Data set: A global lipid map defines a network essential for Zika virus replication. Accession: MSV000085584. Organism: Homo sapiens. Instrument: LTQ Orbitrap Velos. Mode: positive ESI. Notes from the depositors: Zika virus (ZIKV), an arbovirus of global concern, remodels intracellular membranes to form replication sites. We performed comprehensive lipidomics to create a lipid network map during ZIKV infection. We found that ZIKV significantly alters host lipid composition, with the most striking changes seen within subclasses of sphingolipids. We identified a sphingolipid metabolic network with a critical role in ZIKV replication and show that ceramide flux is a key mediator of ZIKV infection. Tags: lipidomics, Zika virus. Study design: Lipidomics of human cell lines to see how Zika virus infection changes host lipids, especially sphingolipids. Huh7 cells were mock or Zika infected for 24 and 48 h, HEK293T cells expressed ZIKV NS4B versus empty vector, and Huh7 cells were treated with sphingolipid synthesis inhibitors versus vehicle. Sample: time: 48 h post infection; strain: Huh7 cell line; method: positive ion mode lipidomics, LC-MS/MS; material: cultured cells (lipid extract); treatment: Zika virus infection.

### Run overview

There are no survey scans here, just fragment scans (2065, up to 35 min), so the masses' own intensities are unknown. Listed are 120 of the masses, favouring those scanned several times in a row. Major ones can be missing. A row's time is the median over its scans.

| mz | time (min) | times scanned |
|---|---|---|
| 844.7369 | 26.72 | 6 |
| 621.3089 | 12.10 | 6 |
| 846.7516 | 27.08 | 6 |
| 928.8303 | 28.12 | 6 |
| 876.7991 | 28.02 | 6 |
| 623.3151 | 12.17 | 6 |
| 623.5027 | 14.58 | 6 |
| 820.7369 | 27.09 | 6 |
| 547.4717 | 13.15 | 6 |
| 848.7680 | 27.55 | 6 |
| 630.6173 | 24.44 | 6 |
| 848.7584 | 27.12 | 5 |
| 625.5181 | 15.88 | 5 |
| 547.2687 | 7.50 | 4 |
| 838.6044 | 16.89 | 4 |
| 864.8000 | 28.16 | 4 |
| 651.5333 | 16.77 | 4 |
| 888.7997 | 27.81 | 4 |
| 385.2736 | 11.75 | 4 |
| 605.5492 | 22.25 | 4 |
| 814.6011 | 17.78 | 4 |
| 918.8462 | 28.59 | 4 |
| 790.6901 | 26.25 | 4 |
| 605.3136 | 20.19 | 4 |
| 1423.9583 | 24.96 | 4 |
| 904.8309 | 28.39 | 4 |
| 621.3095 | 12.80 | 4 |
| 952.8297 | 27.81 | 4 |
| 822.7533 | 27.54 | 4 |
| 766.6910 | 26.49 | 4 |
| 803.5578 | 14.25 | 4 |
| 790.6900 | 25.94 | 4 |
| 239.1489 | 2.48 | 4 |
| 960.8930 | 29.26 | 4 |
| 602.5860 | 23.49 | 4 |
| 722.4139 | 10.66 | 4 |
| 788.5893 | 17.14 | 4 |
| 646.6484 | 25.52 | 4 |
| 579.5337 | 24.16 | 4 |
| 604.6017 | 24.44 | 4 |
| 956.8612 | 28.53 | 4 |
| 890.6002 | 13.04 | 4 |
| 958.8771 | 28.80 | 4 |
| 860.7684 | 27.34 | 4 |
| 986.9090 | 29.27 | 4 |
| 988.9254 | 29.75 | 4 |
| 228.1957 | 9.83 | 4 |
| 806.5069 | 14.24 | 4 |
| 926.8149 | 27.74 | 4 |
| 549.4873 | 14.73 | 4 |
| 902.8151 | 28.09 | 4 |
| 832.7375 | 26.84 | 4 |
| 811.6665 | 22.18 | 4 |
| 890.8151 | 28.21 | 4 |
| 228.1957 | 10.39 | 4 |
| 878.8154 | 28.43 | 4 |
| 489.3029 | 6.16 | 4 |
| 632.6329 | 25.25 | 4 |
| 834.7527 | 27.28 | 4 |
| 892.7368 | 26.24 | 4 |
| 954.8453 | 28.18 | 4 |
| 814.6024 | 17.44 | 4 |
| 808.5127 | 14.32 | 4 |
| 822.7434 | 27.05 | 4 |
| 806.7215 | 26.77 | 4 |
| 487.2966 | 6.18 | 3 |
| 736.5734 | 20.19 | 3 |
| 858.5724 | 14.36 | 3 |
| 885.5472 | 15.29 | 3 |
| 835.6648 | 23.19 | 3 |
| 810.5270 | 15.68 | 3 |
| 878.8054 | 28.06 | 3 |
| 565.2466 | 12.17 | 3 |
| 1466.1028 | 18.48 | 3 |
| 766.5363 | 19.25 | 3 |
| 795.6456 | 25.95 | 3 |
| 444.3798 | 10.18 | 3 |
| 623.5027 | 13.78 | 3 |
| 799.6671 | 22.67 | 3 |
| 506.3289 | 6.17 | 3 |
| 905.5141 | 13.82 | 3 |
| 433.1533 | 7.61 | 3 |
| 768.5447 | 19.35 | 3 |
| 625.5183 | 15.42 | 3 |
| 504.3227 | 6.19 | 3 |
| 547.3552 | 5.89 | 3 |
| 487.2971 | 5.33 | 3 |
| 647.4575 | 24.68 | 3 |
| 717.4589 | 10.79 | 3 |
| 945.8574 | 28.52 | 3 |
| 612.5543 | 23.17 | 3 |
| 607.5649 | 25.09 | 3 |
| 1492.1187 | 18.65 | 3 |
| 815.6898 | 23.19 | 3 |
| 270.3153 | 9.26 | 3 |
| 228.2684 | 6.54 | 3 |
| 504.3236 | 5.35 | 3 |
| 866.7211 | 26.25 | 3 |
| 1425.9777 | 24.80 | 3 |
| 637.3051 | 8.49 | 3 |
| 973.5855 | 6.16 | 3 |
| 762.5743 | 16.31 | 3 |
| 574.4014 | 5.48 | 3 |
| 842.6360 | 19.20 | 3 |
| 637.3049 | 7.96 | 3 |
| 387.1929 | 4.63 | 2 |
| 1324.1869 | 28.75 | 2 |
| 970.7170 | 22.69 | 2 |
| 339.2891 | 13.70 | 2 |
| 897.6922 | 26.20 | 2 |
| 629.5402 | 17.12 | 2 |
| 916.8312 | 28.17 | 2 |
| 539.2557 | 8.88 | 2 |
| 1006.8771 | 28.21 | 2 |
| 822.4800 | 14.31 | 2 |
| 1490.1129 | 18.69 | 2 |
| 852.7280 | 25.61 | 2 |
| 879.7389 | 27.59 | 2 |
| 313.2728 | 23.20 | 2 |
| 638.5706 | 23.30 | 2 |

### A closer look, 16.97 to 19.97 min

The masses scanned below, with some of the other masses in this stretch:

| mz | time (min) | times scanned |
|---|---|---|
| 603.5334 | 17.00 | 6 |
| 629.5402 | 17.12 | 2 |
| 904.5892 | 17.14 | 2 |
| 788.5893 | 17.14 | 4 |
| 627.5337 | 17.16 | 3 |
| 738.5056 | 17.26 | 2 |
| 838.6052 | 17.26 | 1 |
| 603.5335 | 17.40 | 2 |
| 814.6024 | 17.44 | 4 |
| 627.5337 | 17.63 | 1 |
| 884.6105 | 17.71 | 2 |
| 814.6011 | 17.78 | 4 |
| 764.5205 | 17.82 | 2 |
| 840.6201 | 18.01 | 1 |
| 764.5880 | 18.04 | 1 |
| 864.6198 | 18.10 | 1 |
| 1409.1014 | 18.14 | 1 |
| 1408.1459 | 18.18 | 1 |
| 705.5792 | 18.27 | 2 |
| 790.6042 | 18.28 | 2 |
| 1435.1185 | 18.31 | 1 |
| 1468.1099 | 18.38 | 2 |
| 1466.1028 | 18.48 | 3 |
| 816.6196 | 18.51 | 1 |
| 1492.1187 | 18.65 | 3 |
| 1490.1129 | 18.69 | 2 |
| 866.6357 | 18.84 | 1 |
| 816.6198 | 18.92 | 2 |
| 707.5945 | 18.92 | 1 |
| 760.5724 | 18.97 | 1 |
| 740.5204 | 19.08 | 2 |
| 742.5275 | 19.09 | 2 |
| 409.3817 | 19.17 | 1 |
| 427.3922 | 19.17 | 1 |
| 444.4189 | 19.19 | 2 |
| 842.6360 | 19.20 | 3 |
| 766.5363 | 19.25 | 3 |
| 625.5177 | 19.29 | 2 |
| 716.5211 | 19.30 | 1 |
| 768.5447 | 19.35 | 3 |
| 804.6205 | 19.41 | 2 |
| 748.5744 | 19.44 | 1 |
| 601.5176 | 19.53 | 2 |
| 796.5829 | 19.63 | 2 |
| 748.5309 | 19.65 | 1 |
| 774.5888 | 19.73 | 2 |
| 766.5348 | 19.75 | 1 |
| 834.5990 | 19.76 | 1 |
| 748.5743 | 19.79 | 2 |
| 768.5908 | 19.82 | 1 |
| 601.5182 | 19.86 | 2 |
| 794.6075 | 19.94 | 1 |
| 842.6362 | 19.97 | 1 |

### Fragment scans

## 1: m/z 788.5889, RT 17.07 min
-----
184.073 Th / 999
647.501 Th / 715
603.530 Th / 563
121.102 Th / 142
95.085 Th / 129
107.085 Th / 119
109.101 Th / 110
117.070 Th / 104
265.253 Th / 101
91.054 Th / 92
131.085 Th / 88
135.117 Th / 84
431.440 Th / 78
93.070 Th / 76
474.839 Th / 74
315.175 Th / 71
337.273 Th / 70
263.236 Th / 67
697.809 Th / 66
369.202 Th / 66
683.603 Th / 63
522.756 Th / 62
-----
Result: Fragments with one fitting formula: 135.117 C10H15+, 131.085 C10H11+, 121.102 C9H13+, 117.070 C9H9+, 109.101 C8H13+, 107.085 C8H11+, 95.085 C7H11+, 93.070 C7H9+, 91.054 C7H7+.

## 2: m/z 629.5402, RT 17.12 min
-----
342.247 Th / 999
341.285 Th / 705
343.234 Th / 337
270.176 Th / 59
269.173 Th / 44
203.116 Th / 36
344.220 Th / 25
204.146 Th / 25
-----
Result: Ion formula probably C41H71O4+. What was isolated is the M+2 isotope of that ion.

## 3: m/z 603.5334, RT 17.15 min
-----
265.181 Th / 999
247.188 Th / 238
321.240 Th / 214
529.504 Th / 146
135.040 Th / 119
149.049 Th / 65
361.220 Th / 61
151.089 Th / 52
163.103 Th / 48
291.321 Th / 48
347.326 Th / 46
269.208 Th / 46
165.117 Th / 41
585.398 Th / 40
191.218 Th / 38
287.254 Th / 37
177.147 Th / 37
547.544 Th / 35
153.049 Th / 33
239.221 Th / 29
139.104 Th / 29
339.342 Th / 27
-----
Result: C39H71O4+; most likely C39H72O5 as [M+H-H2O]+. No structure assigned. A better scan would help confirm this. Confidence 0.90.
Assigned peaks:
m/z 265.181 C16H25O3+

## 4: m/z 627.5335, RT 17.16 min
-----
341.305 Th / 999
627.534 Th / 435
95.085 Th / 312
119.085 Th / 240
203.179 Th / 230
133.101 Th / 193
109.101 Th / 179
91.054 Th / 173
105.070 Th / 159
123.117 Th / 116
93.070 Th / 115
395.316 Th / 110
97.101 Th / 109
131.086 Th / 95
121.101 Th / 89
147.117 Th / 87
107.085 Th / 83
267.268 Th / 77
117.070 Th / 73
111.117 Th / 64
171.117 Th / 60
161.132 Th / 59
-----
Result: Ion formula probably C41H71O4+.
Assigned peaks:
m/z 627.534 C41H71O4+ (precursor)
m/z 395.316 C24H43O4+
m/z 341.305 C21H41O3+
m/z 267.268 C18H35O+
m/z 203.179 C15H23+
m/z 171.117 C13H15+
m/z 161.132 C12H17+
m/z 147.117 C11H15+
m/z 133.101 C10H13+
m/z 131.086 C10H11+
m/z 123.117 C9H15+
m/z 121.101 C9H13+
m/z 119.085 C9H11+
m/z 117.070 C9H9+
m/z 111.117 C8H15+
m/z 109.101 C8H13+
m/z 107.085 C8H11+
m/z 105.070 C8H9+
m/z 97.101 C7H13+
m/z 95.085 C7H11+
m/z 93.070 C7H9+
m/z 91.054 C7H7+

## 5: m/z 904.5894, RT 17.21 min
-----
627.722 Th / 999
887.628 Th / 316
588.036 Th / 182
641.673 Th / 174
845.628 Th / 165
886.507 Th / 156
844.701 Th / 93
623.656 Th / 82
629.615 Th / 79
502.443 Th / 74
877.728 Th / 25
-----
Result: Ion formula probably C47H87NO13P+. Much of the strong signal is not assigned to this ion.

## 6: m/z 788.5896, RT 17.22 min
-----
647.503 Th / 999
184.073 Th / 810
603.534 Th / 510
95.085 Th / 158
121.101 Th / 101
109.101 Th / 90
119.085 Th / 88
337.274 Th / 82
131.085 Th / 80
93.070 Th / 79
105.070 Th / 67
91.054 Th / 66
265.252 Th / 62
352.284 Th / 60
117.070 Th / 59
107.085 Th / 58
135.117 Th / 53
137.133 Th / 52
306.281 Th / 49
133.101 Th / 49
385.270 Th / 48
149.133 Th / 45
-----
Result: Fragments with one fitting formula: 137.133 C10H17+, 135.117 C10H15+, 131.085 C10H11+, 121.101 C9H13+, 119.085 C9H11+, 117.070 C9H9+, 109.101 C8H13+, 107.085 C8H11+, 105.070 C8H9+, 95.085 C7H11+, 93.070 C7H9+, 91.054 C7H7+.

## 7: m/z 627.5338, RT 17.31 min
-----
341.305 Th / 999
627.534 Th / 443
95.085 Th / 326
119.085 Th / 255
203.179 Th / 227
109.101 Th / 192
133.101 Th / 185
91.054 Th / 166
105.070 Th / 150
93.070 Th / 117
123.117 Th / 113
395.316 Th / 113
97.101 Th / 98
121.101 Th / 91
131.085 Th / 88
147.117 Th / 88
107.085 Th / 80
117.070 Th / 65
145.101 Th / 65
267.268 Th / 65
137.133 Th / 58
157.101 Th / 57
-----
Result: Ion formula probably C41H71O4+.
Assigned peaks:
m/z 627.534 C41H71O4+ (precursor)
m/z 395.316 C24H43O4+
m/z 341.305 C21H41O3+
m/z 267.268 C18H35O+
m/z 203.179 C15H23+
m/z 157.101 C12H13+
m/z 147.117 C11H15+
m/z 145.101 C11H13+
m/z 137.133 C10H17+
m/z 133.101 C10H13+
m/z 131.085 C10H11+
m/z 123.117 C9H15+
m/z 121.101 C9H13+
m/z 119.085 C9H11+
m/z 117.070 C9H9+
m/z 109.101 C8H13+
m/z 107.085 C8H11+
m/z 105.070 C8H9+
m/z 97.101 C7H13+
m/z 95.085 C7H11+
m/z 93.070 C7H9+
m/z 91.054 C7H7+

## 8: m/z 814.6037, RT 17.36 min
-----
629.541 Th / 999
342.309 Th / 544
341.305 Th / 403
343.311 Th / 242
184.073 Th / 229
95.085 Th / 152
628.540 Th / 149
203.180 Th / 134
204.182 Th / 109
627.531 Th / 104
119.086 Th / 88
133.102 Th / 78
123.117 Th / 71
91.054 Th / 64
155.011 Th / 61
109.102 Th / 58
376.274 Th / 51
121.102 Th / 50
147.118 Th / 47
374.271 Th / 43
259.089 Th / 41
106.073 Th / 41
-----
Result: Fragments with one fitting formula: 133.102 C10H13+, 123.117 C9H15+, 121.102 C9H13+, 119.086 C9H11+, 109.102 C8H13+, 95.085 C7H11+, 91.054 C7H7+.

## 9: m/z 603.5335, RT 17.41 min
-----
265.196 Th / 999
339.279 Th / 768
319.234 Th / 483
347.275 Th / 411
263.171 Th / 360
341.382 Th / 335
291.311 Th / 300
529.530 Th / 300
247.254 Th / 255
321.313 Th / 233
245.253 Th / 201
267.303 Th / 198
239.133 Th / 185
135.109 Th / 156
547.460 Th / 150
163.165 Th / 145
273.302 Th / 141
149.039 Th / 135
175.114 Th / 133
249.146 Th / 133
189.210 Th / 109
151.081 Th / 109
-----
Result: Ion formula probably C39H71O4+.

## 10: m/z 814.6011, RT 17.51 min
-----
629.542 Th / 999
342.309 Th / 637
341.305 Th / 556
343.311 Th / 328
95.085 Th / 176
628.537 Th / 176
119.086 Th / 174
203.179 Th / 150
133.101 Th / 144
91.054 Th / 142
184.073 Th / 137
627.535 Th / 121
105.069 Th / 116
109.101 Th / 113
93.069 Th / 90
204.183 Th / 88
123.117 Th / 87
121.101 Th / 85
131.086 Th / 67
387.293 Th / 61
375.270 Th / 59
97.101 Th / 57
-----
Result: Fragments with one fitting formula: 133.101 C10H13+, 131.086 C10H11+, 123.117 C9H15+, 121.101 C9H13+, 119.086 C9H11+, 109.101 C8H13+, 105.069 C8H9+, 97.101 C7H13+, 95.085 C7H11+, 93.069 C7H9+, 91.054 C7H7+.

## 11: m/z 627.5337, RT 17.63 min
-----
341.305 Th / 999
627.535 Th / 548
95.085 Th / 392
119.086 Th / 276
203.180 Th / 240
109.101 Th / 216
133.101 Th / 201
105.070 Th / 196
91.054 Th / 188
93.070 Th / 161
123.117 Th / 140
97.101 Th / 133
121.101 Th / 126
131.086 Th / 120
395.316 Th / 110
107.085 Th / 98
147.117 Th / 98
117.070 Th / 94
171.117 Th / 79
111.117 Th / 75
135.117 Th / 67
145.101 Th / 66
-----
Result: Ion formula probably C41H71O4+.
Assigned peaks:
m/z 627.535 C41H71O4+ (precursor)
m/z 395.316 C24H43O4+
m/z 341.305 C21H41O3+
m/z 203.180 C15H23+
m/z 171.117 C13H15+
m/z 147.117 C11H15+
m/z 145.101 C11H13+
m/z 135.117 C10H15+
m/z 133.101 C10H13+
m/z 131.086 C10H11+
m/z 123.117 C9H15+
m/z 121.101 C9H13+
m/z 119.086 C9H11+
m/z 117.070 C9H9+
m/z 111.117 C8H15+
m/z 109.101 C8H13+
m/z 107.085 C8H11+
m/z 105.070 C8H9+
m/z 97.101 C7H13+
m/z 95.085 C7H11+
m/z 93.070 C7H9+
m/z 91.054 C7H7+

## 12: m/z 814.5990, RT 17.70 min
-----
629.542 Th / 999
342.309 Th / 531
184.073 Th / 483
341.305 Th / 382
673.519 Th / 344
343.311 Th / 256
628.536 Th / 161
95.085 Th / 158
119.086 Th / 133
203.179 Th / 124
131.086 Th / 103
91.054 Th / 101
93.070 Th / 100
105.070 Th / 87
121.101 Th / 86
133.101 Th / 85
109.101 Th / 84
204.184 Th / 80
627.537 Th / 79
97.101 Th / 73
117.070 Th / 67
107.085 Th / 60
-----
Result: Fragments with one fitting formula: 133.101 C10H13+, 131.086 C10H11+, 121.101 C9H13+, 119.086 C9H11+, 117.070 C9H9+, 109.101 C8H13+, 107.085 C8H11+, 105.070 C8H9+, 97.101 C7H13+, 95.085 C7H11+, 93.070 C7H9+, 91.054 C7H7+.

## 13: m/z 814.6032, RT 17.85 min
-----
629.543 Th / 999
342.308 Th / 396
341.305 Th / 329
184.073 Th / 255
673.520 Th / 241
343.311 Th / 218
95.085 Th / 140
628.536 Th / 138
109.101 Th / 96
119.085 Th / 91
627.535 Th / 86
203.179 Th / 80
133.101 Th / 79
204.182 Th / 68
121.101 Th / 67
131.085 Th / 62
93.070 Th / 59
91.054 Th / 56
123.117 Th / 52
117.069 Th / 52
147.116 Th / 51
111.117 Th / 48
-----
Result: Fragments with one fitting formula: 147.116 C11H15+, 133.101 C10H13+, 131.085 C10H11+, 123.117 C9H15+, 121.101 C9H13+, 119.085 C9H11+, 117.069 C9H9+, 109.101 C8H13+, 95.085 C7H11+, 93.070 C7H9+, 91.054 C7H7+.

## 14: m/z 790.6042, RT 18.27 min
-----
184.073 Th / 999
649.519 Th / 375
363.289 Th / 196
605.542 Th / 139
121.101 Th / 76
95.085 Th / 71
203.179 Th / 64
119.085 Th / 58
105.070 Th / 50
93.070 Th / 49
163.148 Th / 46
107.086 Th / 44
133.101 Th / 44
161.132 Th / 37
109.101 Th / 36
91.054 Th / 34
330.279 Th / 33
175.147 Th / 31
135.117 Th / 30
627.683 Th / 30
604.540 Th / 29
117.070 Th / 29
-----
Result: Fragments with one fitting formula: 121.101 C9H13+, 119.085 C9H11+, 105.070 C8H9+, 95.085 C7H11+.

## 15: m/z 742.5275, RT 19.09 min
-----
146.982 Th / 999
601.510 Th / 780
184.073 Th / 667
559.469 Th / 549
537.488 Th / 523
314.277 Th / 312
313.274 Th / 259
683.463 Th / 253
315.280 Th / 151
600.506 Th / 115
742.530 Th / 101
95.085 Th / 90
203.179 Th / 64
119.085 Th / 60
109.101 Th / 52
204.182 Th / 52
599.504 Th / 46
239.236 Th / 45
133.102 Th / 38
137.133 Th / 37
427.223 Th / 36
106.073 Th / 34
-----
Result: Ion formula probably C41H75NO8P+. Confidence 0.85. Class: Glycerophospholipids. What was isolated is the M+2 isotope of that ion.

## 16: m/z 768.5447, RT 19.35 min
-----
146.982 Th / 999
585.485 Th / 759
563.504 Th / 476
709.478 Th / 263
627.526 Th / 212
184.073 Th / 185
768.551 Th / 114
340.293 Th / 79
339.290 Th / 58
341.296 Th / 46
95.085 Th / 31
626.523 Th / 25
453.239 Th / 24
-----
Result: Ion formula probably C41H80NNaO8P+. Confidence 0.74. Class: Glycerophospholipids.
Assigned peaks:
m/z 768.551 C41H80NNaO8P+ (precursor)
m/z 709.478 C38H71NaO8P+
m/z 563.504 C36H67O4+
m/z 339.290 C21H39O3+
m/z 146.982 C2H5NaO4P+

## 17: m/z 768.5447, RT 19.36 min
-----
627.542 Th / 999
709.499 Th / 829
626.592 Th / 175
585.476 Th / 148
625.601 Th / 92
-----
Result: Ion formula probably C43H77NO8P+. What was isolated is the M+2 isotope of that ion.

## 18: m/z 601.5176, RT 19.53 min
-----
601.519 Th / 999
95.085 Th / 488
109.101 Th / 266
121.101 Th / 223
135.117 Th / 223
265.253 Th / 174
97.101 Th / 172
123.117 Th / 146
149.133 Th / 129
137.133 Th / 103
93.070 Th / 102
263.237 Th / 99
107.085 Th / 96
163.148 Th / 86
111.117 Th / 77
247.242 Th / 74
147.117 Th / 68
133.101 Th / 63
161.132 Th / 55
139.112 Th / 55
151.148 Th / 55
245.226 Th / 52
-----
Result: C39H69O4+; most likely C39H70O5 as [M+H-H2O]+. No structure assigned. Confidence 0.84.
Assigned peaks:
m/z 601.519 C39H69O4+ (precursor)
m/z 265.253 C18H33O+
m/z 263.237 C18H31O+
m/z 247.242 C18H31+
m/z 245.226 C18H29+
m/z 163.148 C12H19+
m/z 161.132 C12H17+
m/z 151.148 C11H19+
m/z 149.133 C11H17+
m/z 147.117 C11H15+
m/z 139.112 C9H15O+
m/z 137.133 C10H17+
m/z 135.117 C10H15+
m/z 133.101 C10H13+
m/z 123.117 C9H15+
m/z 121.101 C9H13+
m/z 111.117 C8H15+
m/z 109.101 C8H13+
m/z 107.085 C8H11+
m/z 97.101 C7H13+
m/z 95.085 C7H11+
m/z 93.070 C7H9+

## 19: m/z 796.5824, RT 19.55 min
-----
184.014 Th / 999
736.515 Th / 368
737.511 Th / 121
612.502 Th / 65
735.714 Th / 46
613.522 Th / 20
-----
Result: Ion formula probably C45H83NO8P+. Confidence 0.81. Class: Glycerophospholipids. A better scan would help confirm this.
Assigned peaks:
m/z 737.511 C42H74O8P+

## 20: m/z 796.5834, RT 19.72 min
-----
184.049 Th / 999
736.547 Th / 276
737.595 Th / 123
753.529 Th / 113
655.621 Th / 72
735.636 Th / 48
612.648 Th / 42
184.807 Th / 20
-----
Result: C45H83NO8P+; most likely C45H82NO8P as [M+H]+. No structure assigned. Confidence 0.90. Class: Glycerophospholipids. A better scan would help confirm this.
Assigned peaks:
m/z 753.529 C42H76NO8P+•

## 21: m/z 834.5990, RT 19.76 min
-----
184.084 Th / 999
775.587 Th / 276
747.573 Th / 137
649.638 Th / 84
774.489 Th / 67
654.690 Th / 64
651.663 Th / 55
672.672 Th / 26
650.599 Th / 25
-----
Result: Ion formula probably C48H85NO8P+. A better scan would help confirm this. Much of the strong signal is not assigned to this ion.

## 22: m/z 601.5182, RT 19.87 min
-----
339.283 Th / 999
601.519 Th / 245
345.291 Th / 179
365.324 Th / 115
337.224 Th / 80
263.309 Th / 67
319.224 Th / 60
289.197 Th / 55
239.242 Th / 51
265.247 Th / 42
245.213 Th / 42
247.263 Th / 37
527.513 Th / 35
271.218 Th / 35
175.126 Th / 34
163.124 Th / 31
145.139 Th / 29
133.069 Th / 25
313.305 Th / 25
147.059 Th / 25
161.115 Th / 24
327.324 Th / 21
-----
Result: Ion formula C39H69O4+; adduct and structure open. A better scan would help confirm this. Much of the strong signal is not assigned to this ion.

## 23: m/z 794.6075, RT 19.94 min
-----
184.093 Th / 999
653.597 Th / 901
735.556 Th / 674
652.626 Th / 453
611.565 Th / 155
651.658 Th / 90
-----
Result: Ion formula probably C46H85NO7P+. A better scan would help confirm this. Confidence 0.71.
Assigned peaks:
m/z 735.556 C43H78NO6P+•
m/z 653.597 C41H82O3P+
m/z 652.626 C41H82NO4+

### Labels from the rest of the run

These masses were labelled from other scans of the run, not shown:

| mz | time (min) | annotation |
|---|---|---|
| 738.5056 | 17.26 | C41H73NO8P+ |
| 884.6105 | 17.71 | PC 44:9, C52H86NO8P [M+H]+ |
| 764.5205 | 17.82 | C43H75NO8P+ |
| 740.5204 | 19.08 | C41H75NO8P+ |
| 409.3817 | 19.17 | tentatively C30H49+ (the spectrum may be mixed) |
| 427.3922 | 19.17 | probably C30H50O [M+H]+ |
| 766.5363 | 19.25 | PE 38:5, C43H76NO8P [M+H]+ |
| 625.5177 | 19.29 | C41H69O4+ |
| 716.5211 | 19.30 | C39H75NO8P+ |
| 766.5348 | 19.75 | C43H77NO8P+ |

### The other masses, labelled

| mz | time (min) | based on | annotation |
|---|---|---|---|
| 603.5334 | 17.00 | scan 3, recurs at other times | probably C39H72O5 [M+H-H2O]+ (perhaps background, or a peak's tail) |
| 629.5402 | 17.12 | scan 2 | perhaps an isotope peak of C41H71O4+ |
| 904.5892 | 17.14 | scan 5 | tentatively C47H87NO13P+ (the spectrum may be mixed) |
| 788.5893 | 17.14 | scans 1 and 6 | not assigned |
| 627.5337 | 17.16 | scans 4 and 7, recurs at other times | tentatively C41H71O4+ (perhaps background, or a peak's tail) |
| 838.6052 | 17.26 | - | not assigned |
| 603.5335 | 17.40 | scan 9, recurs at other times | tentatively C39H71O4+ (perhaps background, or a peak's tail) |
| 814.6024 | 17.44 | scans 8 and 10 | not assigned |
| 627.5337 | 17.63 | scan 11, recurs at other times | tentatively C41H71O4+ (perhaps background, or a peak's tail) |
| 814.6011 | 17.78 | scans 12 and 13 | not assigned |
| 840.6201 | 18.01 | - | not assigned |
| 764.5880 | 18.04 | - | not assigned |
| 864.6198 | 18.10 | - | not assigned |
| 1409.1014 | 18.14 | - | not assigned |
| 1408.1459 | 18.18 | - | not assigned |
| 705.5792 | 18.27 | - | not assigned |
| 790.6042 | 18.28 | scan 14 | not assigned |
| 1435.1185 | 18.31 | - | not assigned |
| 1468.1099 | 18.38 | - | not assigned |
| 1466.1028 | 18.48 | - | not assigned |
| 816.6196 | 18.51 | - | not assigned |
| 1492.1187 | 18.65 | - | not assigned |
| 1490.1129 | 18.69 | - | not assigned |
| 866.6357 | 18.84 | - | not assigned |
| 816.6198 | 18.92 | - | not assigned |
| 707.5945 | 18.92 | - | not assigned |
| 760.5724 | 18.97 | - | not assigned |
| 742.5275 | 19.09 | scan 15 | perhaps an isotope peak of C41H75NO8P+ |
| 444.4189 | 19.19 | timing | probably [M+NH4]+ of the molecule that gives 427.3922 (C30H50O) |
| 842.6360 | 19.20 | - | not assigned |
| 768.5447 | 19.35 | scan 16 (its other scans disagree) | tentatively C41H80NNaO8P+ |
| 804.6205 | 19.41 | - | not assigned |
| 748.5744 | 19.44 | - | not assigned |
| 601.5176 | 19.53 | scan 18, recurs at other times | probably C39H70O5 [M+H-H2O]+ (perhaps background, or a peak's tail) |
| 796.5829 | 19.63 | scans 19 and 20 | probably C45H82NO8P [M+H]+ |
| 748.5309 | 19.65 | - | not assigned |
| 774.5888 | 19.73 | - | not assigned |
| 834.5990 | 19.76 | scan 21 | tentatively C48H85NO8P+ (the spectrum may be mixed) |
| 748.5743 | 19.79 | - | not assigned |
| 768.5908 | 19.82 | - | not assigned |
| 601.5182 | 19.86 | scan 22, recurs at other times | probably C39H69O4+ (the spectrum may be mixed) (perhaps background, or a peak's tail) |
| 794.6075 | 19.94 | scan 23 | tentatively C46H85NO7P+ |
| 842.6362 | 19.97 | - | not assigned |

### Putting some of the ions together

- At 19.17 min, 2 masses probably come from one molecule, C30H50O: 427.3922 [M+H]+ and 444.4189 [M+NH4]+.